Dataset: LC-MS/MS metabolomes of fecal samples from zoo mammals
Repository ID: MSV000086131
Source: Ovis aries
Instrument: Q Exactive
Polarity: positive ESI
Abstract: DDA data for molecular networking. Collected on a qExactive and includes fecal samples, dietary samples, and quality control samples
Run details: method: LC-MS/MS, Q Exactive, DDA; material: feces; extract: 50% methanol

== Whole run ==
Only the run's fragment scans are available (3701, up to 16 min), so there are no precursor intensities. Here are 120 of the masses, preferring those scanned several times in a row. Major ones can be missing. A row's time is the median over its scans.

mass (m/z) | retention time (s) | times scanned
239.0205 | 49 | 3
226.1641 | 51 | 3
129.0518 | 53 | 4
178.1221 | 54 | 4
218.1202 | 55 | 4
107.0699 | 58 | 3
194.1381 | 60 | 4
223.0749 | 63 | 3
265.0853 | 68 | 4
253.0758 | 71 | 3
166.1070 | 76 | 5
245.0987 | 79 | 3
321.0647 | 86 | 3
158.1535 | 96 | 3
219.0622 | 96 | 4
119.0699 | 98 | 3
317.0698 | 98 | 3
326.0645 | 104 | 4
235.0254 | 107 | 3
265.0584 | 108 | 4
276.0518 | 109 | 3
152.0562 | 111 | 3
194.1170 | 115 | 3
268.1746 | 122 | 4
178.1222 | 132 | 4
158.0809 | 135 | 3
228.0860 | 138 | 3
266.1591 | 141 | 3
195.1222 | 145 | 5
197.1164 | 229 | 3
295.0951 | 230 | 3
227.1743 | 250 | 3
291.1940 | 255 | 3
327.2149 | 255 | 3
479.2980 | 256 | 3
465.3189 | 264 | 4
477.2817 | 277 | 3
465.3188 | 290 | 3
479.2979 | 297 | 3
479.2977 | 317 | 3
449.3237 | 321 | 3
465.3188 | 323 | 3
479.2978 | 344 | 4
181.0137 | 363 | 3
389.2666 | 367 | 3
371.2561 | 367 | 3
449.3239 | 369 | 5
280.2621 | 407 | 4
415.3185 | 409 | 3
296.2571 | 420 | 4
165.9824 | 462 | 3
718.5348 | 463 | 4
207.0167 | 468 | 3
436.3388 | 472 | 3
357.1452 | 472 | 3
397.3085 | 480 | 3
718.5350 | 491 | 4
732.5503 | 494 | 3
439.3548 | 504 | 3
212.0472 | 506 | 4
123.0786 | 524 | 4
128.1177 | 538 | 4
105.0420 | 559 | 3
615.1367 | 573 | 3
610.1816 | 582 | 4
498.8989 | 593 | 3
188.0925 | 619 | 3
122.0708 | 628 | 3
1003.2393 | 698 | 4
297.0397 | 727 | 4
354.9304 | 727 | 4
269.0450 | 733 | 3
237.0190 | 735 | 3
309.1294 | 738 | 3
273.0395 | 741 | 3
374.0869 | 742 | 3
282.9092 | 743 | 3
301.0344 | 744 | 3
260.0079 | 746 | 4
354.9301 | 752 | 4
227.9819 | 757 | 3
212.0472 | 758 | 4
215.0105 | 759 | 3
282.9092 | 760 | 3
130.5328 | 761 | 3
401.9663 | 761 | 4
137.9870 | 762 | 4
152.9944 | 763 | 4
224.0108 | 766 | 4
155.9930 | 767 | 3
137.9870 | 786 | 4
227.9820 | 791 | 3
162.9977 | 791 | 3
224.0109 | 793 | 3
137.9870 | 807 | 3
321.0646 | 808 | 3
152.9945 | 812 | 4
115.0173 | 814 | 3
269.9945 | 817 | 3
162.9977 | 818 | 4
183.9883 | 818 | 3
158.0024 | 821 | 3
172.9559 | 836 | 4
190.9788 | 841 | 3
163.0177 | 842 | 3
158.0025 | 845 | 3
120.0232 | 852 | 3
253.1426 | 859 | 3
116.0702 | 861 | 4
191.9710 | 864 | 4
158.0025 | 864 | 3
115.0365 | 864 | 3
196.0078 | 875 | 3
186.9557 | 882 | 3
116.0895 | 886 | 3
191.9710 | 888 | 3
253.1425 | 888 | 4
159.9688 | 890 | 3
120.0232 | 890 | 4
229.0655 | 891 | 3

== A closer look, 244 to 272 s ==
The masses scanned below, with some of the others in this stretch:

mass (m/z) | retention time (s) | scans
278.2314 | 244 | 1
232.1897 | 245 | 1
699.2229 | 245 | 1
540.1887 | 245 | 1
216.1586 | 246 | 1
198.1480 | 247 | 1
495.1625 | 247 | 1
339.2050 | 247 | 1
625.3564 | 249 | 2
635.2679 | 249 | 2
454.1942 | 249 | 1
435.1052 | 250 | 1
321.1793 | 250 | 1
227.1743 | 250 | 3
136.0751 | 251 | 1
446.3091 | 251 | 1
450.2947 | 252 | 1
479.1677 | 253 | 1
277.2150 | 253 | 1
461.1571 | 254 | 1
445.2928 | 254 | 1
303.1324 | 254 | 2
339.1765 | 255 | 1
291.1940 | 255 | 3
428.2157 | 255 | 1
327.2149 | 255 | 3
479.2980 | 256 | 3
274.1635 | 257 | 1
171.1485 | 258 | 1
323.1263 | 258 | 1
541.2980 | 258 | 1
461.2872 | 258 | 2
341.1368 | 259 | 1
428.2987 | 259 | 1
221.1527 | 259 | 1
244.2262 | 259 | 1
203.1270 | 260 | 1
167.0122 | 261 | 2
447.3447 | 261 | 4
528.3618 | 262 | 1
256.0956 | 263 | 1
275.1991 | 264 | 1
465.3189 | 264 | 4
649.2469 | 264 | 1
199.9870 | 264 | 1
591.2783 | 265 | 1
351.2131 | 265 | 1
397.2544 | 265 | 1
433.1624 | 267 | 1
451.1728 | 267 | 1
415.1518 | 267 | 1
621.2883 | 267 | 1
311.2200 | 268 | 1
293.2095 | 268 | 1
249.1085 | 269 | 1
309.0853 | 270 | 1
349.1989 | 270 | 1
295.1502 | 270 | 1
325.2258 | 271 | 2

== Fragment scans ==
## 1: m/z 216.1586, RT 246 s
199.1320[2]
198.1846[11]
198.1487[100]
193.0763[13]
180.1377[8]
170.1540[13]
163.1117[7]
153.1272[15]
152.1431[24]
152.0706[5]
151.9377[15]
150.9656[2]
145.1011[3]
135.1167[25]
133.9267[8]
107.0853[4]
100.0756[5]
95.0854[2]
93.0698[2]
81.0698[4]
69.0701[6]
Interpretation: C11H22NO3+; most likely C11H21NO3 as [M+H]+. No structure assigned.
Structure candidates for C11H21NO3 [M+H]+, most likely first: 11-amino-11-oxoundecanoic acid, NC(=O)CCCCCCCCCC(=O)O (in silico), p=0.19; 11-amino-2-oxoundecanoic acid, NCCCCCCCCCC(=O)C(=O)O, p=0.03; something else, p=0.78
Assigned peaks: 69.0701 C5H9+; 100.0756 C5H10NO+; 107.0853 C8H11+; 135.1167 C10H15+; 152.1431 C10H18N+ loss of CH2O2 + H2O; 153.1272 C10H17O+ loss of CH5NO2; 163.1117 C11H15O+ loss of 2 H2O + NH3; 170.1540 C10H20NO+ loss of CH2O2; 180.1377 C11H18NO+ loss of 2 H2O; 198.1487 C11H20NO2+ loss of H2O

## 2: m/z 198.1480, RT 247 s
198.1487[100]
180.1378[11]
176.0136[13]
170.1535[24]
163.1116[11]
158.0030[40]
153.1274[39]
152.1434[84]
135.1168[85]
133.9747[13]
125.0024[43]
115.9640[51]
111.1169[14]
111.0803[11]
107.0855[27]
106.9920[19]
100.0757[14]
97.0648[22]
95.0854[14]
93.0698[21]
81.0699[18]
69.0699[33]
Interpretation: Appears at about the same time as scan 1, and together they fit one molecule, C11H21NO3, as [M+H]+ there and [M+H-H2O]+ here. That would make the ion C11H20NO2+.
Structure candidates, most likely first: azacyclododecane-2,12-dione, O=C1CCCCCCCCCC(=O)N1 as [M+H]+, p=0.09; 11-amino-11-oxoundecanoic acid, NC(=O)CCCCCCCCCC(=O)O as [M+H-H2O]+ (in silico), p=0.03; something else, p=0.88
Assigned peaks: 69.0699 C5H9+; 81.0699 C6H9+; 93.0698 C7H9+; 95.0854 C7H11+; 97.0648 C6H9O+; 100.0757 C5H10NO+ loss of C6H10O; 107.0855 C8H11+ loss of C3H9NO2; 111.0803 C7H11O+ loss of C4H9NO; 111.1169 C8H15+ loss of C3H5NO2; 135.1168 C10H15+ loss of CH5NO2; 152.1434 C10H18N+ loss of CH2O2; 153.1274 C10H17O+ loss of CH3NO; 163.1116 C11H15O+ loss of H2O + NH3; 170.1535 C10H20NO+ loss of CO; 180.1378 C11H18NO+ loss of H2O; 198.1487 C11H20NO2+ precursor

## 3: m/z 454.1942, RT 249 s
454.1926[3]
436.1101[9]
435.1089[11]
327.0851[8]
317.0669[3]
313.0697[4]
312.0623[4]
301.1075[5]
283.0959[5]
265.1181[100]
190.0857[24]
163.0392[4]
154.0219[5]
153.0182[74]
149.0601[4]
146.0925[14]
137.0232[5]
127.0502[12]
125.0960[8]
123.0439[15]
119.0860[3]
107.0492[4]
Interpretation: By mass alone: 146.0925 C5H12N3O2+, 127.0502 C5H7N2O2+, 125.0960 C8H13O+, 123.0439 C7H7O2+. Tentative formulas, best first: C24H28N3O6+, score 0.26. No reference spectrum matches.

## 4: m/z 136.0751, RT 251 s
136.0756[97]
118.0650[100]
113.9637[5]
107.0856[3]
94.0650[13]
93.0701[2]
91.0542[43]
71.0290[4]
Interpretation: The ion is C8H10NO+.
Assigned peaks: 91.0542 C7H7+ loss of CH3NO; 94.0650 C6H8N+ loss of C2H2O; 118.0650 C8H8N+ loss of H2O; 136.0756 C8H10NO+ precursor

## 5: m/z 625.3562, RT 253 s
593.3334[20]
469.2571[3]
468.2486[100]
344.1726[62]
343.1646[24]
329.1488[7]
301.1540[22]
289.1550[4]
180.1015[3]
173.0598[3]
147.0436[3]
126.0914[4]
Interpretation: C34H49N4O7+; most likely C34H48N4O7 as [M+H]+. No structure assigned. Likely class: Tetrapyrroles and derivatives.
Assigned peaks: 289.1550 C16H21N2O3+; 301.1540 C17H21N2O3+; 329.1488 C18H21N2O4+; 343.1646 C19H23N2O4+; 344.1726 C19H24N2O4+•; 468.2486 C26H34N3O5+; 593.3334 C33H45N4O6+ loss of CH4O

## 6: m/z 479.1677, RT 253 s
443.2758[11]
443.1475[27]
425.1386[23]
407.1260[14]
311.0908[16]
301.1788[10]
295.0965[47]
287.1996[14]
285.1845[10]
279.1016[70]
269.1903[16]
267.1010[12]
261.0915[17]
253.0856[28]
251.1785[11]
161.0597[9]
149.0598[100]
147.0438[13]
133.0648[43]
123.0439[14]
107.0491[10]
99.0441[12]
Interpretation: The ion is C27H27O8+.
Assigned peaks: 99.0441 C5H7O2+; 107.0491 C7H7O+; 123.0439 C7H7O2+; 133.0648 C9H9O+; 147.0438 C9H7O2+; 149.0598 C9H9O2+; 161.0597 C10H9O2+; 251.1785 C19H23+; 253.0856 C16H13O3+; 261.0915 C18H13O2+; 267.1010 C17H15O3+; 279.1016 C18H15O3+; 295.0965 C18H15O4+; 311.0908 C18H15O5+; 407.1260 C27H19O4+; 425.1386 C27H21O5+ loss of 3 H2O; 443.1475 C27H23O6+ loss of 2 H2O

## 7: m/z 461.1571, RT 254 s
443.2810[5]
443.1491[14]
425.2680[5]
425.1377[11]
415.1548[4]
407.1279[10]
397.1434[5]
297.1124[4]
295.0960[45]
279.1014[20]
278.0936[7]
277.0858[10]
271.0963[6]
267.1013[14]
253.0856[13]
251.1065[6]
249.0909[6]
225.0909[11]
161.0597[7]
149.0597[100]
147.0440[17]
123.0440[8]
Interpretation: The ion is C27H25O7+.
Assigned peaks: 123.0440 C7H7O2+; 147.0440 C9H7O2+; 149.0597 C9H9O2+; 161.0597 C10H9O2+; 225.0909 C15H13O2+; 249.0909 C17H13O2+; 251.1065 C17H15O2+; 253.0856 C16H13O3+; 267.1013 C17H15O3+; 271.0963 C16H15O4+; 277.0858 C18H13O3+; 279.1014 C18H15O3+; 295.0960 C18H15O4+; 397.1434 C26H21O4+ loss of CH2O2 + H2O; 407.1279 C27H19O4+ loss of 3 H2O; 415.1548 C26H23O5+ loss of CH2O2; 425.1377 C27H21O5+ loss of 2 H2O; 443.1491 C27H23O6+ loss of H2O

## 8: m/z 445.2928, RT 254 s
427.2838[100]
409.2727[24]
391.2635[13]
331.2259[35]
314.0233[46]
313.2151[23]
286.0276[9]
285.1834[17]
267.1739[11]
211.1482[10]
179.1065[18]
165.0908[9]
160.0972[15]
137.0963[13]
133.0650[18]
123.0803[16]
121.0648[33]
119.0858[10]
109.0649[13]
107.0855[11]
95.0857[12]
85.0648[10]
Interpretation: C27H41O5+; most likely C27H40O5 as [M+H]+. No structure assigned.
Assigned peaks: 85.0648 C5H9O+; 95.0857 C7H11+; 107.0855 C8H11+; 109.0649 C7H9O+; 119.0858 C9H11+; 121.0648 C8H9O+; 123.0803 C8H11O+; 133.0650 C9H9O+; 137.0963 C9H13O+; 165.0908 C10H13O2+; 179.1065 C11H15O2+; 211.1482 C16H19+; 267.1739 C19H23O+; 313.2151 C21H29O2+; 331.2259 C21H31O3+; 391.2635 C27H35O2+ loss of 3 H2O; 409.2727 C27H37O3+ loss of 2 H2O; 427.2838 C27H39O4+ loss of H2O

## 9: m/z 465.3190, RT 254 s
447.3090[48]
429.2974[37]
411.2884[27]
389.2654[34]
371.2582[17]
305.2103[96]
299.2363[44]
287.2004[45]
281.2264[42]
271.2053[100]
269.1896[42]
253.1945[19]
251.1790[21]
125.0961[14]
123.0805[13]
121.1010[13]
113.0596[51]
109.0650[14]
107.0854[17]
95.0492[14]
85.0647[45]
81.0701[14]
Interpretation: The ion is C27H45O6+. Likely class: Steroids and steroid derivatives.
Assigned peaks: 81.0701 C6H9+; 85.0647 C5H9O+; 95.0492 C6H7O+; 107.0854 C8H11+; 109.0650 C7H9O+; 113.0596 C6H9O2+; 121.1010 C9H13+; 123.0805 C8H11O+; 125.0961 C8H13O+; 251.1790 C19H23+; 253.1945 C19H25+; 271.2053 C19H27O+; 287.2004 C19H27O2+; 299.2363 C21H31O+; 305.2103 C19H29O3+; 371.2582 C24H35O3+; 411.2884 C27H39O3+ loss of 3 H2O; 447.3090 C27H43O5+ loss of H2O

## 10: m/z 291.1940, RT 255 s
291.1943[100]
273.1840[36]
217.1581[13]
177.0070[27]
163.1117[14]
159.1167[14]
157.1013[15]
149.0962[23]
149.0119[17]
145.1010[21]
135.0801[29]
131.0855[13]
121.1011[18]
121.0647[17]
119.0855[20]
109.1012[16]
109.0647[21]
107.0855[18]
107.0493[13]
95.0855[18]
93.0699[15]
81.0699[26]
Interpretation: The ion is C18H27O3+.
Assigned peaks: 81.0699 C6H9+; 93.0699 C7H9+; 95.0855 C7H11+; 107.0493 C7H7O+; 107.0855 C8H11+; 109.0647 C7H9O+; 109.1012 C8H13+; 119.0855 C9H11+; 121.0647 C8H9O+; 121.1011 C9H13+; 131.0855 C10H11+; 135.0801 C9H11O+; 145.1010 C11H13+; 149.0962 C10H13O+; 157.1013 C12H13+; 159.1167 C12H15+; 163.1117 C11H15O+; 217.1581 C15H21O+ loss of C3H6O2; 273.1840 C18H25O2+ loss of H2O; 291.1943 C18H27O3+ precursor

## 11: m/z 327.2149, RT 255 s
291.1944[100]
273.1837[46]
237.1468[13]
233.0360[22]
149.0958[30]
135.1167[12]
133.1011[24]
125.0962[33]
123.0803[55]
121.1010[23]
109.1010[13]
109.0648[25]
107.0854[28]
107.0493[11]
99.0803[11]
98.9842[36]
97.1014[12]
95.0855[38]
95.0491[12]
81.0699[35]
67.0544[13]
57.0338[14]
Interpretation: C18H31O5+; most likely C18H30O5 as [M+H]+. No structure assigned.
Assigned peaks: 57.0338 C3H5O+; 67.0544 C5H7+; 81.0699 C6H9+; 95.0491 C6H7O+; 95.0855 C7H11+; 97.1014 C7H13+; 99.0803 C6H11O+; 107.0493 C7H7O+; 107.0854 C8H11+; 109.0648 C7H9O+; 109.1010 C8H13+; 121.1010 C9H13+; 123.0803 C8H11O+; 125.0962 C8H13O+; 133.1011 C10H13+; 135.1167 C10H15+; 149.0958 C10H13O+; 273.1837 C18H25O2+ loss of 3 H2O; 291.1944 C18H27O3+ loss of 2 H2O

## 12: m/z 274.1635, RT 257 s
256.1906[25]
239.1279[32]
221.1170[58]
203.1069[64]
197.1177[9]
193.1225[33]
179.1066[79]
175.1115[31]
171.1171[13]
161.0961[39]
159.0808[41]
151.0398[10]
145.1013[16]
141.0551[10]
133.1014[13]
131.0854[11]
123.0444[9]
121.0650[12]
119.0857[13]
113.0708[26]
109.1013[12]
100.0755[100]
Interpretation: Best ion formula, uncertain: C13H24NO5+.
Assigned peaks: 109.1013 C8H13+; 119.0857 C9H11+; 121.0650 C8H9O+; 123.0444 C7H7O2+; 131.0854 C10H11+; 133.1014 C10H13+; 141.0551 C7H9O3+; 145.1013 C11H13+; 159.0808 C11H11O+; 161.0961 C11H13O+; 175.1115 C12H15O+; 179.1066 C11H15O2+; 193.1225 C12H17O2+; 197.1177 C11H17O3+ loss of C2H7NO2; 203.1069 C13H15O2+; 221.1170 C13H17O3+ loss of 2 H2O + NH3; 239.1279 C13H19O4+ loss of H2O + NH3

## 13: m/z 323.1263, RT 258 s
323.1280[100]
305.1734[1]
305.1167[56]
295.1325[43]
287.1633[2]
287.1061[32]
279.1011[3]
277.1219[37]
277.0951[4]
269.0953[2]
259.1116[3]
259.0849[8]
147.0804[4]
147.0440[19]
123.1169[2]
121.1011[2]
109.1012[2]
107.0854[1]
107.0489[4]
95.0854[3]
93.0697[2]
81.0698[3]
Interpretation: The ion is C20H19O4+.
Assigned peaks: 81.0698 C6H9+; 95.0854 C7H11+; 107.0489 C7H7O+; 109.1012 C8H13+; 121.1011 C9H13+; 147.0440 C9H7O2+; 147.0804 C10H11O+; 259.1116 C19H15O+ loss of CH2O2 + H2O; 277.1219 C19H17O2+ loss of CH2O2; 279.1011 C18H15O3+ loss of C2H4O; 287.1061 C20H15O2+ loss of 2 H2O; 295.1325 C19H19O3+ loss of CO; 305.1167 C20H17O3+ loss of H2O; 323.1280 C20H19O4+ precursor

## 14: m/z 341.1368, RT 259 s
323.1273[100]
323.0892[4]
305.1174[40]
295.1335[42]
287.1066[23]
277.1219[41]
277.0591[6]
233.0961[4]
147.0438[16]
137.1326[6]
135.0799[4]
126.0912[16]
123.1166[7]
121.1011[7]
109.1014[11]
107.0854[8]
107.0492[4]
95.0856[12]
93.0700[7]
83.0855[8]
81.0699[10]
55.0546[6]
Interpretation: The ion is C20H21O5+.
Assigned peaks: 55.0546 C4H7+; 81.0699 C6H9+; 83.0855 C6H11+; 93.0700 C7H9+; 95.0856 C7H11+; 107.0492 C7H7O+; 107.0854 C8H11+; 109.1014 C8H13+; 121.1011 C9H13+; 123.1166 C9H15+; 147.0438 C9H7O2+; 277.1219 C19H17O2+ loss of CH2O2 + H2O; 287.1066 C20H15O2+ loss of 3 H2O; 295.1335 C19H19O3+ loss of CH2O2; 305.1174 C20H17O3+ loss of 2 H2O; 323.1273 C20H19O4+ loss of H2O

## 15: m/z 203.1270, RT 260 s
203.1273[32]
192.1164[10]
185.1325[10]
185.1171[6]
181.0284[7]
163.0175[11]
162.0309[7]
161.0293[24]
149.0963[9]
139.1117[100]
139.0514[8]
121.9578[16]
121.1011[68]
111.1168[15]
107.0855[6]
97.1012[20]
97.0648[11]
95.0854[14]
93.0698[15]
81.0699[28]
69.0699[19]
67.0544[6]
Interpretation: C10H19O4+; most likely C10H18O4 as [M+H]+. No structure assigned.
Structure candidates for C10H18O4 [M+H]+, most likely first: Sebacic acid, O=C(O)CCCCCCCCC(=O)O, p=0.50; something else, p=0.50
Assigned peaks: 67.0544 C5H7+; 69.0699 C5H9+; 81.0699 C6H9+; 93.0698 C7H9+; 95.0854 C7H11+; 97.0648 C6H9O+; 97.1012 C7H13+; 107.0855 C8H11+; 111.1168 C8H15+ loss of C2H4O4; 121.1011 C9H13+; 139.1117 C9H15O+ loss of CH2O2 + H2O; 149.0963 C10H13O+ loss of 3 H2O; 185.1171 C10H17O3+ loss of H2O; 203.1273 C10H19O4+ precursor

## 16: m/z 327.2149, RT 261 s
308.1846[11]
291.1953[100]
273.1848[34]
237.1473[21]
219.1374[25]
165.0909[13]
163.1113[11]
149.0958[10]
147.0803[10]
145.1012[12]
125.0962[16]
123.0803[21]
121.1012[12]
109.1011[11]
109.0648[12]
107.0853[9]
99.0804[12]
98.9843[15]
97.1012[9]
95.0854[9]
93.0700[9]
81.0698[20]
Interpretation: C18H31O5+; most likely C18H30O5 as [M+H]+. No structure assigned.
Assigned peaks: 81.0698 C6H9+; 93.0700 C7H9+; 95.0854 C7H11+; 97.1012 C7H13+; 99.0804 C6H11O+; 107.0853 C8H11+; 109.0648 C7H9O+; 109.1011 C8H13+; 121.1012 C9H13+; 123.0803 C8H11O+; 125.0962 C8H13O+; 145.1012 C11H13+; 147.0803 C10H11O+; 149.0958 C10H13O+; 163.1113 C11H15O+; 165.0909 C10H13O2+; 237.1473 C14H21O3+ loss of C4H10O2; 273.1848 C18H25O2+ loss of 3 H2O; 291.1953 C18H27O3+ loss of 2 H2O

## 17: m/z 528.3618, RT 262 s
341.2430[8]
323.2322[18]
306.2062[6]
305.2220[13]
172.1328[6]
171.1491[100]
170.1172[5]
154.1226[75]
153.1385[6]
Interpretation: By mass alone: 172.1328 C9H18NO2+, 171.1491 C9H19N2O+, 170.1172 C9H16NO2+, 154.1226 C9H16NO+, 153.1385 C9H17N2+. Tentative formulas, best first: C27H50N3O7+, score 0.35. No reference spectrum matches.

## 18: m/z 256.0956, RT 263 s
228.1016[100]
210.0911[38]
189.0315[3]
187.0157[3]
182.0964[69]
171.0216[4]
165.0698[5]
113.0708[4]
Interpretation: C15H14NO3+; most likely C15H13NO3 as [M+H]+. No structure assigned.
Structure candidates for C15H13NO3 [M+H]+, most likely first: O=Cc1ccc2n1C(Cc1ccccc1)C(=O)OC2, p=0.31; something else, p=0.69
Assigned peaks: 165.0698 C13H9+ loss of C2H5NO3; 182.0964 C13H12N+ loss of C2H2O3; 210.0911 C14H12NO+ loss of CH2O2; 228.1016 C14H14NO2+ loss of CO

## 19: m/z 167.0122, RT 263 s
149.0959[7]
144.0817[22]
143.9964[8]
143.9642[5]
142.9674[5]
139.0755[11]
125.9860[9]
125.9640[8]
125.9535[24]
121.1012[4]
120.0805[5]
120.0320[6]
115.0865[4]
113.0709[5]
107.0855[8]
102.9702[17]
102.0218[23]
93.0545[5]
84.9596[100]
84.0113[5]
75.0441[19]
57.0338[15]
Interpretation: Reads as calcium adduct ion (CaC5H7N2O2+).

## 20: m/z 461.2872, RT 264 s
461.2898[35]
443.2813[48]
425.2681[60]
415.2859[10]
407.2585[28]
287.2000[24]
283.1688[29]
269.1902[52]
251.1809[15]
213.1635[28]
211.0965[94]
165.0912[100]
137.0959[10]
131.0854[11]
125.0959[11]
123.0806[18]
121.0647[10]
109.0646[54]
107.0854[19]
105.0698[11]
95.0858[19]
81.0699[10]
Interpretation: The ion is C27H41O6+.
Assigned peaks: 81.0699 C6H9+; 95.0858 C7H11+; 105.0698 C8H9+; 107.0854 C8H11+; 109.0646 C7H9O+; 121.0647 C8H9O+; 123.0806 C8H11O+; 125.0959 C8H13O+; 131.0854 C10H11+; 137.0959 C9H13O+; 165.0912 C10H13O2+; 211.0965 C11H15O4+; 213.1635 C16H21+; 269.1902 C19H25O+; 283.1688 C19H23O2+; 287.2000 C19H27O2+; 407.2585 C27H35O3+ loss of 3 H2O; 425.2681 C27H37O4+ loss of 2 H2O; 461.2898 C27H41O6+ precursor

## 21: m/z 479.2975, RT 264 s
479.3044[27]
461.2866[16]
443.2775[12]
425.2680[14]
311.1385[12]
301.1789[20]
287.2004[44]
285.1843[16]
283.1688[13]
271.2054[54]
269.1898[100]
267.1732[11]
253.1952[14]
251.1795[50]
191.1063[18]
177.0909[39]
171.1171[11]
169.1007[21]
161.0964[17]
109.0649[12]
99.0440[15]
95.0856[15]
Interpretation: The ion is C27H43O7+. Likely class: Steroids and steroid derivatives.
Assigned peaks: 95.0856 C7H11+; 99.0440 C5H7O2+; 109.0649 C7H9O+; 161.0964 C11H13O+; 169.1007 C13H13+; 171.1171 C13H15+; 177.0909 C11H13O2+; 191.1063 C12H15O2+; 251.1795 C19H23+; 253.1952 C19H25+; 269.1898 C19H25O+; 271.2054 C19H27O+; 285.1843 C19H25O2+; 287.2004 C19H27O2+; 301.1789 C19H25O3+; 425.2680 C27H37O4+ loss of 3 H2O; 443.2775 C27H39O5+ loss of 2 H2O; 479.3044 C27H43O7+ precursor

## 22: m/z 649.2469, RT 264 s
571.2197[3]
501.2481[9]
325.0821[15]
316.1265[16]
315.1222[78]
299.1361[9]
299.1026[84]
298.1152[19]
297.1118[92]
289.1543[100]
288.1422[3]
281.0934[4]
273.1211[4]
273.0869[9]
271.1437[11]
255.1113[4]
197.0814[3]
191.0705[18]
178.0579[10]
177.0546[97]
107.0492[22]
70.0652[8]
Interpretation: By mass alone: 107.0492 C7H7O+, 70.0652 C4H8N+. No confident formula. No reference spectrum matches.

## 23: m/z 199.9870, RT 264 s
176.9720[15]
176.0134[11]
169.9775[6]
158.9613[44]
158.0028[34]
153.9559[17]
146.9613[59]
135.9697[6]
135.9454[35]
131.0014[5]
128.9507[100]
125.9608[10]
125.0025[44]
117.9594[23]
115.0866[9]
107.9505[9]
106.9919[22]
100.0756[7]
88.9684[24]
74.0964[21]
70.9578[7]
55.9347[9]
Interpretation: Reads as iron adduct ion (FeC5H8N2O3+).

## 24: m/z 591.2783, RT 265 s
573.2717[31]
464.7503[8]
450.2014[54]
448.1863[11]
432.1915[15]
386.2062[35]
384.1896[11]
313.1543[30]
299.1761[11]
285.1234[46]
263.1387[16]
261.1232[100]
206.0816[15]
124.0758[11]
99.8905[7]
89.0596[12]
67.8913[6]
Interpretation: By mass alone: 124.0758 C7H10NO+, 89.0596 C4H9O2+. No confident formula. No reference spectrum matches.

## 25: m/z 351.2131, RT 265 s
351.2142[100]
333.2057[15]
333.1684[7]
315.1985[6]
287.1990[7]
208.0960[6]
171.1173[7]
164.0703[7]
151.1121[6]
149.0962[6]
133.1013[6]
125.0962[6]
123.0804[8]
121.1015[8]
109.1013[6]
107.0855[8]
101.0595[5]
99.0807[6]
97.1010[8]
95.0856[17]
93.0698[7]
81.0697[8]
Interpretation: Best ion formula, uncertain: C18H32NaO5+. Another ion of the same compound would help confirm this.
Assigned peaks: 81.0697 C6H9+; 93.0698 C7H9+; 95.0856 C7H11+; 97.1010 C7H13+; 99.0807 C6H11O+; 101.0595 C5H9O2+; 107.0855 C8H11+; 109.1013 C8H13+; 121.1015 C9H13+; 123.0804 C8H11O+; 125.0962 C8H13O+; 133.1013 C10H13+; 149.0962 C10H13O+; 151.1121 C10H15O+; 171.1173 C13H15+; 287.1990 C17H28NaO2+ loss of CH2O2 + H2O; 351.2142 C18H32NaO5+ precursor

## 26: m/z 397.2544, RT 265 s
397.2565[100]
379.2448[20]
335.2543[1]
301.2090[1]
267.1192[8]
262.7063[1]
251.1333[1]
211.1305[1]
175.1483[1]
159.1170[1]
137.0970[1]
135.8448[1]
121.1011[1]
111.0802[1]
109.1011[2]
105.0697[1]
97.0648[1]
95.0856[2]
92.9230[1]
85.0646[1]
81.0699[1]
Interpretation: Best ion formula, uncertain: C20H38NaO6+.
Assigned peaks: 81.0699 C6H9+; 85.0646 C5H9O+; 95.0856 C7H11+; 97.0648 C6H9O+; 105.0697 C8H9+; 109.1011 C8H13+; 111.0802 C7H11O+; 121.1011 C9H13+; 159.1170 C12H15+; 175.1483 C13H19+; 211.1305 C10H20NaO3+; 267.1192 C12H20NaO5+; 335.2543 C19H36NaO3+ loss of CH2O3; 379.2448 C20H36NaO5+ loss of H2O; 397.2565 C20H38NaO6+ precursor

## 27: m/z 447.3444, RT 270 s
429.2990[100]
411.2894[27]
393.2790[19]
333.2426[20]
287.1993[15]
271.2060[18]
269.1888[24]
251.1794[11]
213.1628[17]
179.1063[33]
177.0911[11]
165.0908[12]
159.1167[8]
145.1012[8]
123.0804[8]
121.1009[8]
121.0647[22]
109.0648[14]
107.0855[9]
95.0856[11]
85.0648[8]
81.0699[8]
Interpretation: Best ion formula, uncertain: C28H47O4+. This scan alone may not settle the call.

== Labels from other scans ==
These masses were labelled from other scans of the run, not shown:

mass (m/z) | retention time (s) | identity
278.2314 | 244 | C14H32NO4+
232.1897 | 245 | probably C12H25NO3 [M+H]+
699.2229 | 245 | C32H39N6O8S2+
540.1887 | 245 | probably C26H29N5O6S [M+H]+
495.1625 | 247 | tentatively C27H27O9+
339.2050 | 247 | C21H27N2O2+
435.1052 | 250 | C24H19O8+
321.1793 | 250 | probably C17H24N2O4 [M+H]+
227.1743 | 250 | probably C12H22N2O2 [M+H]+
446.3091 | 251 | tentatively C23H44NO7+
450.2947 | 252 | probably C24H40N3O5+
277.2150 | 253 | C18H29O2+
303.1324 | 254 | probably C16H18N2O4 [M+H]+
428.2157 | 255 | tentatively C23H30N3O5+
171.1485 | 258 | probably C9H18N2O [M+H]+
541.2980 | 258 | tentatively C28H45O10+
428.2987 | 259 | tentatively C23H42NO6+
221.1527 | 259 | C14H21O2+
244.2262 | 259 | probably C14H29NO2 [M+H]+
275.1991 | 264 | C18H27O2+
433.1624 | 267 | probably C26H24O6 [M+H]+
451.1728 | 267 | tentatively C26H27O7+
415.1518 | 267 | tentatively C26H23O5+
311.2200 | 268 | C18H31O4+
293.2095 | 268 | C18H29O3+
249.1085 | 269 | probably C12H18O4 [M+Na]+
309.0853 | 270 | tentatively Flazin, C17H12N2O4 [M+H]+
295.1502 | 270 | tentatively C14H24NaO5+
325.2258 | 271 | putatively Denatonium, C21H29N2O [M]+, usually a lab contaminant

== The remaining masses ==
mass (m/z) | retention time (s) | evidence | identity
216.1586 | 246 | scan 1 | probably C11H21NO3 [M+H]+
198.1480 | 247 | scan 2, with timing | probably [M+H-H2O]+ of the molecule that gives 216.1586 (C11H21NO3)
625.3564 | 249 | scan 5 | probably C34H48N4O7 [M+H]+
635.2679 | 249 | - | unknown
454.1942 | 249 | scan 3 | unknown
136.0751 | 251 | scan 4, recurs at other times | C8H10NO+ (perhaps background, or a peak's tail)
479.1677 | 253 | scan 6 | C27H27O8+
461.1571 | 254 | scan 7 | C27H25O7+
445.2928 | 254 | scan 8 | probably C27H40O5 [M+H]+
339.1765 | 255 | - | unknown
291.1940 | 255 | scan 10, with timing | probably [M+H-2H2O]+ of the molecule that gives 327.2149 (C18H30O5)
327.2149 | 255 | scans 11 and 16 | probably C18H30O5 [M+H]+
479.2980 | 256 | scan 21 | C27H43O7+
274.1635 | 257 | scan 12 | tentatively C13H24NO5+
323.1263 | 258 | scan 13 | C20H19O4+
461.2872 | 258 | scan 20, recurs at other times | C27H41O6+ (perhaps background, or a peak's tail)
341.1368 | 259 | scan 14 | C20H21O5+
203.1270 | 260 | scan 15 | probably C10H18O4 [M+H]+
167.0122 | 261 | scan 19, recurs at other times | probably a calcium adduct ion (perhaps background, or a peak's tail)
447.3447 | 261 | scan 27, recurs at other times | tentatively C28H47O4+ (perhaps background, or a peak's tail)
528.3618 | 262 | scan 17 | unknown
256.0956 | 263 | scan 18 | probably C15H13NO3 [M+H]+
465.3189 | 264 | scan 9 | C27H45O6+
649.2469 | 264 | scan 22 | unknown
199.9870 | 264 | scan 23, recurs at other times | probably an iron adduct ion (perhaps background, or a peak's tail)
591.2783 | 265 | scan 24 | unknown
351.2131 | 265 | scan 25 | tentatively C18H32NaO5+
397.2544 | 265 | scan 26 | tentatively C20H38NaO6+
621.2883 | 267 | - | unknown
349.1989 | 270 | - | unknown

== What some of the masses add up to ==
- At 246 s, 2 masses probably come from one molecule, C11H21NO3: 216.1586 [M+H]+ and 198.1480 [M+H-H2O]+.
- At 255 s, 2 masses probably come from one molecule, C18H30O5: 327.2149 [M+H]+ and 291.1940 [M+H-2H2O]+.